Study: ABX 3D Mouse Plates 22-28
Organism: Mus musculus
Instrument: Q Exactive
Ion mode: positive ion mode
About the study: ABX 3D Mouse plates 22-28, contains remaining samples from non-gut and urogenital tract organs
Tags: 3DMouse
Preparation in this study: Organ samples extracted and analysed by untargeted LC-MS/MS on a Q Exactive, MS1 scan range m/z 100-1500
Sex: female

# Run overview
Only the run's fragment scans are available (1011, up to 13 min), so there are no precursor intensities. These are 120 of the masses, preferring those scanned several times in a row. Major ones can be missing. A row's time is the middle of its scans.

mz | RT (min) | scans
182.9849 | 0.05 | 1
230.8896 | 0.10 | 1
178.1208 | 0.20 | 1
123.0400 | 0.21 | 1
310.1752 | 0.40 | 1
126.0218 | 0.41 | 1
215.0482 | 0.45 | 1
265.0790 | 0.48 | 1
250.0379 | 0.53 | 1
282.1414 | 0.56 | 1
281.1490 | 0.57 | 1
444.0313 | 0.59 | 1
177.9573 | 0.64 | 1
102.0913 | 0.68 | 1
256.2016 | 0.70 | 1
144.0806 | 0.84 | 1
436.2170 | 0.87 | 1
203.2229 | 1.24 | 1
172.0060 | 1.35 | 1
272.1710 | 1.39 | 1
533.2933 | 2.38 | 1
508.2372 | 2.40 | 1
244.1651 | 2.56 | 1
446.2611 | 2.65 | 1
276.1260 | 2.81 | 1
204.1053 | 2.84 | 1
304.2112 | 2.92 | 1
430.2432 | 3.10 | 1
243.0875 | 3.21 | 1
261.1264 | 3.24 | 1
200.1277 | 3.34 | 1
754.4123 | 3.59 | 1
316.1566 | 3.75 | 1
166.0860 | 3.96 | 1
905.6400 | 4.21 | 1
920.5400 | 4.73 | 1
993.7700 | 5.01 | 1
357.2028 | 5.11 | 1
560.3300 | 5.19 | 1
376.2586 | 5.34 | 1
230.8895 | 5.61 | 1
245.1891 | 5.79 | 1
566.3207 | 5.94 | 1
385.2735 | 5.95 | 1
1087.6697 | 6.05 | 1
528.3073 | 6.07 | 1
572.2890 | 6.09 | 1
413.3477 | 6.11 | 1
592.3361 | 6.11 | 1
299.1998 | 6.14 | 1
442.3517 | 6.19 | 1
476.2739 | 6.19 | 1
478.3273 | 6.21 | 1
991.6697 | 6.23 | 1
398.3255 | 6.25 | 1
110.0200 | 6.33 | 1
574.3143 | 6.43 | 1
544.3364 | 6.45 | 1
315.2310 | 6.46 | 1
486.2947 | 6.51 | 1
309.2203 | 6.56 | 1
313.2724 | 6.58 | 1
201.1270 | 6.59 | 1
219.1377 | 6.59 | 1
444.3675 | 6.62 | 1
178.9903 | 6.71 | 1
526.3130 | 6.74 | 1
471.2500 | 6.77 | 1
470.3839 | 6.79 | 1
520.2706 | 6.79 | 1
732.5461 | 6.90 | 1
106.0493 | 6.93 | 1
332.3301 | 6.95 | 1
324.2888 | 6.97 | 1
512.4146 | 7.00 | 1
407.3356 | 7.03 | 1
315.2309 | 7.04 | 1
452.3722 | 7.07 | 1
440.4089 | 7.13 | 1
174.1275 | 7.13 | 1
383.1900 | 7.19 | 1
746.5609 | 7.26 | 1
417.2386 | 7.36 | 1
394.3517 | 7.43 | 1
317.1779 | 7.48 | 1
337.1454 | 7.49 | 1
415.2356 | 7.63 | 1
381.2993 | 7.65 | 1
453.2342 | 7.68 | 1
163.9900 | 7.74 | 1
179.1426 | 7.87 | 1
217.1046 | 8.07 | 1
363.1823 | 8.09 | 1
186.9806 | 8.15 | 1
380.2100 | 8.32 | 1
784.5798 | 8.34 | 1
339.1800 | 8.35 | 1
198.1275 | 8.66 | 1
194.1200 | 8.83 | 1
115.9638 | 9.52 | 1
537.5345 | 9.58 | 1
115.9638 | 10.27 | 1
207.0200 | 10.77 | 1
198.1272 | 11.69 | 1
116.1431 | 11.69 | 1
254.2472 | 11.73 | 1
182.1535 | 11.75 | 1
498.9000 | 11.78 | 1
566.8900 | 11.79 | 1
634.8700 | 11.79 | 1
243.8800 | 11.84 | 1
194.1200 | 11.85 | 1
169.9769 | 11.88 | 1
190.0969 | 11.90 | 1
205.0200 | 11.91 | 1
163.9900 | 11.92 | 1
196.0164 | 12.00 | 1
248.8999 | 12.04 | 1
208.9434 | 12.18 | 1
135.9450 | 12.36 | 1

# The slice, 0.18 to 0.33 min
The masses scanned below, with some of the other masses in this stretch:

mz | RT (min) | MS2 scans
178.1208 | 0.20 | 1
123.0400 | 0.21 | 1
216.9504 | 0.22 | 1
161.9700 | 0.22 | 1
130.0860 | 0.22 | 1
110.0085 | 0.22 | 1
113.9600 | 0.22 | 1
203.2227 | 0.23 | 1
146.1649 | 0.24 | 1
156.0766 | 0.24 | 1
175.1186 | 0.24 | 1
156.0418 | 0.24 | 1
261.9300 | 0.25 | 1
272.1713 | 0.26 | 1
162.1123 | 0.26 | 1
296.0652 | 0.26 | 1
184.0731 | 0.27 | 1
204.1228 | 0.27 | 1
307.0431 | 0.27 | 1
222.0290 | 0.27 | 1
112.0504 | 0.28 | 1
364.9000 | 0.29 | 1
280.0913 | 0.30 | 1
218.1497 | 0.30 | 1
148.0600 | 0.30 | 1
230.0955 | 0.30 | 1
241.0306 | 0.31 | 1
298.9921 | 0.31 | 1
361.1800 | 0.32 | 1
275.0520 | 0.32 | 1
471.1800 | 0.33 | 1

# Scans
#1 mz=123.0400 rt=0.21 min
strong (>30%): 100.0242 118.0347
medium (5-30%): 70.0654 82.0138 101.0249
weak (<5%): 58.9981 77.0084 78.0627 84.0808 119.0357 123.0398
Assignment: Probably not a sample metabolite as such: magnesium adduct ion, MgC4H7N2O+.

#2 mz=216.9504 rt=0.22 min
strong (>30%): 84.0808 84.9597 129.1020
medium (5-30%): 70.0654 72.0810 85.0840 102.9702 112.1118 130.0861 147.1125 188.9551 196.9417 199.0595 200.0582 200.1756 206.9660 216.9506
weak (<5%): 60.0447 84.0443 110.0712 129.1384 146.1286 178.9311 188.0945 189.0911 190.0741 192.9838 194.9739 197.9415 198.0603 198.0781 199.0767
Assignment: Likely inorganic or metal-containing ion. A better scan would help confirm this.

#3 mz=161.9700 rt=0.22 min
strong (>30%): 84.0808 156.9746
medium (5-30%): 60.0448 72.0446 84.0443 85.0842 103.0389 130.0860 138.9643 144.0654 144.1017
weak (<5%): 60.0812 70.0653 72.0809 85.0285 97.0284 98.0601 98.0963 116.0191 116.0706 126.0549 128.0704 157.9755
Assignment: Likely inorganic or metal-containing ion. A better scan would help confirm this.

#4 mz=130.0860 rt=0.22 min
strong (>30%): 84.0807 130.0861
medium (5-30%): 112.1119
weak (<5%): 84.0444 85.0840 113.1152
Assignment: [M+H]+ of C6H11NO2; best candidate, uncertain: Pipecolic acid, O=C(O)C1CCCCN1. Class: Carboxylic acids and derivatives.
Chance of each structure for C6H11NO2 [M+H]+: Pipecolic acid, O=C(O)C1CCCCN1: 0.61 | other: 0.39
Peaks: 84.0807 C5H10N+ (loss of CH2O2) | 130.0861 C6H12NO2+ (precursor)

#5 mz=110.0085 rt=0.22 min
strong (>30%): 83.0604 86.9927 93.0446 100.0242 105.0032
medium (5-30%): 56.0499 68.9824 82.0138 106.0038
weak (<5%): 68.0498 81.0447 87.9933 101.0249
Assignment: Probably not a sample metabolite as such: magnesium adduct ion, MgC3H4NO2+.

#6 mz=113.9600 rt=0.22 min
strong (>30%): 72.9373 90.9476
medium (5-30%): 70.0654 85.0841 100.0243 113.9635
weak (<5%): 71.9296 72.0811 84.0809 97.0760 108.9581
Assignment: Likely inorganic or metal-containing ion.

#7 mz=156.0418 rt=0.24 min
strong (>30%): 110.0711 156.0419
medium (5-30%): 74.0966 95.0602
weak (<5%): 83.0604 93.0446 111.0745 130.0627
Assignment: Likely inorganic or metal-containing ion. A better scan would help confirm this.

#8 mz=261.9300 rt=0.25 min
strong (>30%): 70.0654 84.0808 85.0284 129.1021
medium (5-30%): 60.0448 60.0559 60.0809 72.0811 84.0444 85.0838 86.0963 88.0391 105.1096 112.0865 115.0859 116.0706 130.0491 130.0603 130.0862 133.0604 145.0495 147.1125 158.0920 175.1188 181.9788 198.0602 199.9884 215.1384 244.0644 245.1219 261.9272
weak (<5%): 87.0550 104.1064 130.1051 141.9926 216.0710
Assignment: Fragments with one fitting formula: 60.0809 C3H10N+, 60.0448 C2H6NO+.

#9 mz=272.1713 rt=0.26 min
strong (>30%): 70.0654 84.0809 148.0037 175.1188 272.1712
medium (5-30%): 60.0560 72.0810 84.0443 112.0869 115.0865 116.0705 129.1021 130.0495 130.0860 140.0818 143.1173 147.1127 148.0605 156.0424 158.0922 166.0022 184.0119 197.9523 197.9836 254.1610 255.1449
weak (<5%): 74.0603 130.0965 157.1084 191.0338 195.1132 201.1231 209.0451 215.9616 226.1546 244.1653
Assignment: Tentatively Prolylarginine, N=C(N)NCCCC(NC(=O)C1CCCN1)C(=O)O or a related isomer (C11H21N5O3, [M+H]+). Class: Carboxylic acids and derivatives.
Chance of each structure for C11H21N5O3 [M+H]+: Prolylarginine, N=C(N)NCCCC(NC(=O)C1CCCN1)C(=O)O: 0.30 | NC(N)=NCCCC(N)C(=O)N1CCCC1C(=O)O: 0.13 | other: 0.57
Peaks: 70.0654 C4H8N+ | 72.0810 C4H10N+ | 74.0603 C3H8NO+ | 84.0443 C4H6NO+ | 84.0809 C5H10N+ | 112.0869 C5H10N3+ | 115.0865 C5H11N2O+ | 116.0705 C5H10NO2+ | 129.1021 C6H13N2O+ | 130.0495 C5H8NO3+ | 130.0860 C6H12NO2+ | 140.0818 C6H10N3O+ | 143.1173 C7H15N2O+ | 147.1127 C6H15N2O2+ | 157.1084 C6H13N4O+ | 158.0922 C6H12N3O2+ | 175.1188 C6H15N4O2+ (loss of C5H7NO) | 201.1231 C9H17N2O3+ (loss of C2H5N3) | 254.1610 C11H20N5O2+ (loss of H2O) | 255.1449 C11H19N4O3+ (loss of NH3) | 272.1712 C11H22N5O3+ (precursor)

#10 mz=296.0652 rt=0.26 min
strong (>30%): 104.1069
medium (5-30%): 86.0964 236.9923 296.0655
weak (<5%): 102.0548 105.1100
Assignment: [M+K]+ of C8H20NO6P, probably Glycero-3-phosphocholine, C[N+](C)(C)CCOP(=O)([O-])OCC(O)CO. Class: Glycerophospholipids.
Chance of each structure for C8H20NO6P [M+K]+: Glycero-3-phosphocholine, C[N+](C)(C)CCOP(=O)([O-])OCC(O)CO: 0.87 | other: 0.13
Peaks: 86.0964 C5H12N+ | 104.1069 C5H14NO+ choline | 236.9923 C5H11KO6P+ (piece *CCOP(=O)([O-])OCC(O)CO) | 296.0655 C8H20KNO6P+ (precursor)

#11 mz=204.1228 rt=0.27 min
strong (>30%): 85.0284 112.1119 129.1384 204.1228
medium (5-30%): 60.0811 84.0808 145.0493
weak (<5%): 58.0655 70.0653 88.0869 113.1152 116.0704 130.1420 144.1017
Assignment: Tentatively Acetylcarnitine, CC(=O)OC(CC(=O)O)C[N+](C)(C)C or a related isomer (C9H18NO4, [M]+).
Peaks: 60.0811 C3H10N+ | 84.0808 C5H10N+ | 85.0284 C4H5O2+ | 112.1119 C7H14N+ (loss of C2H4O4) | 145.0493 C6H9O4+ (loss of C3H9N) | 204.1228 C9H18NO4+ (precursor)

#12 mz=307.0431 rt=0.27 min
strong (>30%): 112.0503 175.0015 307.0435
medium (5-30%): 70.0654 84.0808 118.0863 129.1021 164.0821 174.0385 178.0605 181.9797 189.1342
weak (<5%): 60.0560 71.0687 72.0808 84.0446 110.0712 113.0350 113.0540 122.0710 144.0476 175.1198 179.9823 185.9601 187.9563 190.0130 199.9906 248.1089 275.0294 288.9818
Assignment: [M+K]+ of C10H12N4O5; best candidate, uncertain: Inosine, O=c1nc[nH]c2c1ncn2C1OC(CO)C(O)C1O. Another ion of the same compound would help confirm this.
Peaks: 70.0654 C4H8N+ | 84.0808 C5H10N+ | 110.0712 C5H8N3+ | 112.0503 C4H6N3O+ | 164.0821 C8H10N3O+ | 175.0015 C5H4KN4O+ | 178.0605 C8H8N3O2+ | 307.0435 C10H12KN4O5+ (precursor)

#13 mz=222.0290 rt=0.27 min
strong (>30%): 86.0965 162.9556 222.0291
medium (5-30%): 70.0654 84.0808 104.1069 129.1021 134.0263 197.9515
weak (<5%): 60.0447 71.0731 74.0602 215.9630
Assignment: [M+K]+ of C5H14NO4P, probably Phosphocholine, C[N+](C)(C)CCOP(=O)([O-])O.
Chance of each structure for C5H14NO4P [M+K]+: Phosphocholine, C[N+](C)(C)CCOP(=O)([O-])O: 0.89 | other: 0.11
Peaks: 70.0654 C4H8N+ | 74.0602 C3H8NO+ | 84.0808 C5H10N+ | 86.0965 C5H12N+ | 104.1069 C5H14NO+ choline | 162.9556 C2H5KO4P+ (loss of C3H9N) | 222.0291 C5H14KNO4P+ (precursor)

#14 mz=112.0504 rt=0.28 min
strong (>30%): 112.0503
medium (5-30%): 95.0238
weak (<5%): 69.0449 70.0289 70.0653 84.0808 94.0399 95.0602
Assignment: [M+H]+ of C4H5N3O, probably Cytosine, N=c1ccnc(O)[nH]1. Class: Diazines.
Chance of each structure for C4H5N3O [M+H]+: Cytosine, N=c1ccnc(O)[nH]1: 0.76 | other: 0.24
Peaks: 69.0449 C3H5N2+ (loss of HNCO) | 70.0289 C3H4NO+ (loss of CH2N2) | 94.0399 C4H4N3+ (loss of H2O) | 95.0238 C4H3N2O+ (loss of NH3) | 112.0503 C4H6N3O+ (precursor)

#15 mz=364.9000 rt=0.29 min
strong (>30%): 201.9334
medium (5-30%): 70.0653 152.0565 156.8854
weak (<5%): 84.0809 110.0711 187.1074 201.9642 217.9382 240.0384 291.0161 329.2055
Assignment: Likely inorganic or metal-containing ion. A better scan would help confirm this.

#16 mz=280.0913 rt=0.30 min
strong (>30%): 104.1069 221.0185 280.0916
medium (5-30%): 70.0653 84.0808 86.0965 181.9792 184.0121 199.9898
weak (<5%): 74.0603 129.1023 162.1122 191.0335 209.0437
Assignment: Appears at about the same time as scan 10, and the two masses fit one molecule, C8H20NO6P, as [M+K]+ there and [M+Na]+ here. Glycero-3-phosphocholine, C[N+](C)(C)CCOP(=O)([O-])OCC(O)CO; C8H20NO6P, [M+Na]+. No standard was run. Class: Glycerophospholipids.
Chance of each structure for C8H20NO6P [M+Na]+: Glycero-3-phosphocholine, C[N+](C)(C)CCOP(=O)([O-])OCC(O)CO: 0.94 | other: 0.06
Peaks: 70.0653 C4H8N+ | 74.0603 C3H8NO+ | 84.0808 C5H10N+ | 86.0965 C5H12N+ | 104.1069 C5H14NO+ choline | 221.0185 C5H11NaO6P+ (piece *CCOP(=O)([O-])OCC(O)CO) | 280.0916 C8H20NNaO6P+ (precursor)

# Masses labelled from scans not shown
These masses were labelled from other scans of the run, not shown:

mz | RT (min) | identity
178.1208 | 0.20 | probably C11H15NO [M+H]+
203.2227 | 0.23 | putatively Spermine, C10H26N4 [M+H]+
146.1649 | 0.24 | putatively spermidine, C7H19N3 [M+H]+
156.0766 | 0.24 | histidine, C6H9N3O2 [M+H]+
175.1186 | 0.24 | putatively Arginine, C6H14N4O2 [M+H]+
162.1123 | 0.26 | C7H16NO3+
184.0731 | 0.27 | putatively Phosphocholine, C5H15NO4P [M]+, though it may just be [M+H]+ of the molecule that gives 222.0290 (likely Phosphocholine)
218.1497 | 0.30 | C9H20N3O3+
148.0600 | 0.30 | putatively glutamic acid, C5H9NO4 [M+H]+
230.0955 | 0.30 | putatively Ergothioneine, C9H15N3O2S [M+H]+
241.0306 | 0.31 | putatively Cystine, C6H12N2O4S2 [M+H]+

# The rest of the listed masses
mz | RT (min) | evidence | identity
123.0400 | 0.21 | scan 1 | probably a magnesium adduct ion
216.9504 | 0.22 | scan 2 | probably an inorganic or metal-containing ion
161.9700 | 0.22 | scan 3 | probably an inorganic or metal-containing ion
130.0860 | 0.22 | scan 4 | tentatively Pipecolic acid, C6H11NO2 [M+H]+
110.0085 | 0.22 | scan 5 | probably a magnesium adduct ion
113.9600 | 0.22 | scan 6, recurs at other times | probably an inorganic or metal-containing ion (perhaps background, or a peak's tail)
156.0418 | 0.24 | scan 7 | probably an inorganic or metal-containing ion
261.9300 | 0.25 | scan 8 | unassigned
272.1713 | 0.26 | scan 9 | tentatively Prolylarginine or an isomer, C11H21N5O3 [M+H]+
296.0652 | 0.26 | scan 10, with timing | probably [M+K]+ of the molecule that gives 280.0913 (Glycero-3-phosphocholine)
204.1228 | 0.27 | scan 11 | tentatively Acetylcarnitine or an isomer, C9H18NO4 [M]+
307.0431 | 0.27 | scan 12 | tentatively Inosine, C10H12N4O5 [M+K]+
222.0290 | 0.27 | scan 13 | likely Phosphocholine, C5H14NO4P [M+K]+
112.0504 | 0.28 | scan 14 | likely Cytosine, C4H5N3O [M+H]+
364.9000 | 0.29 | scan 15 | probably an inorganic or metal-containing ion
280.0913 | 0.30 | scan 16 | Glycero-3-phosphocholine, C8H20NO6P [M+Na]+
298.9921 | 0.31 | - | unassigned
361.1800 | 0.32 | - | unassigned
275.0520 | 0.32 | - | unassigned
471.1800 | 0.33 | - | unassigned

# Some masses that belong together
- At 0.30 min, 2 masses probably come from one molecule, Glycero-3-phosphocholine (C8H20NO6P): 280.0913 [M+Na]+ and 296.0652 [M+K]+.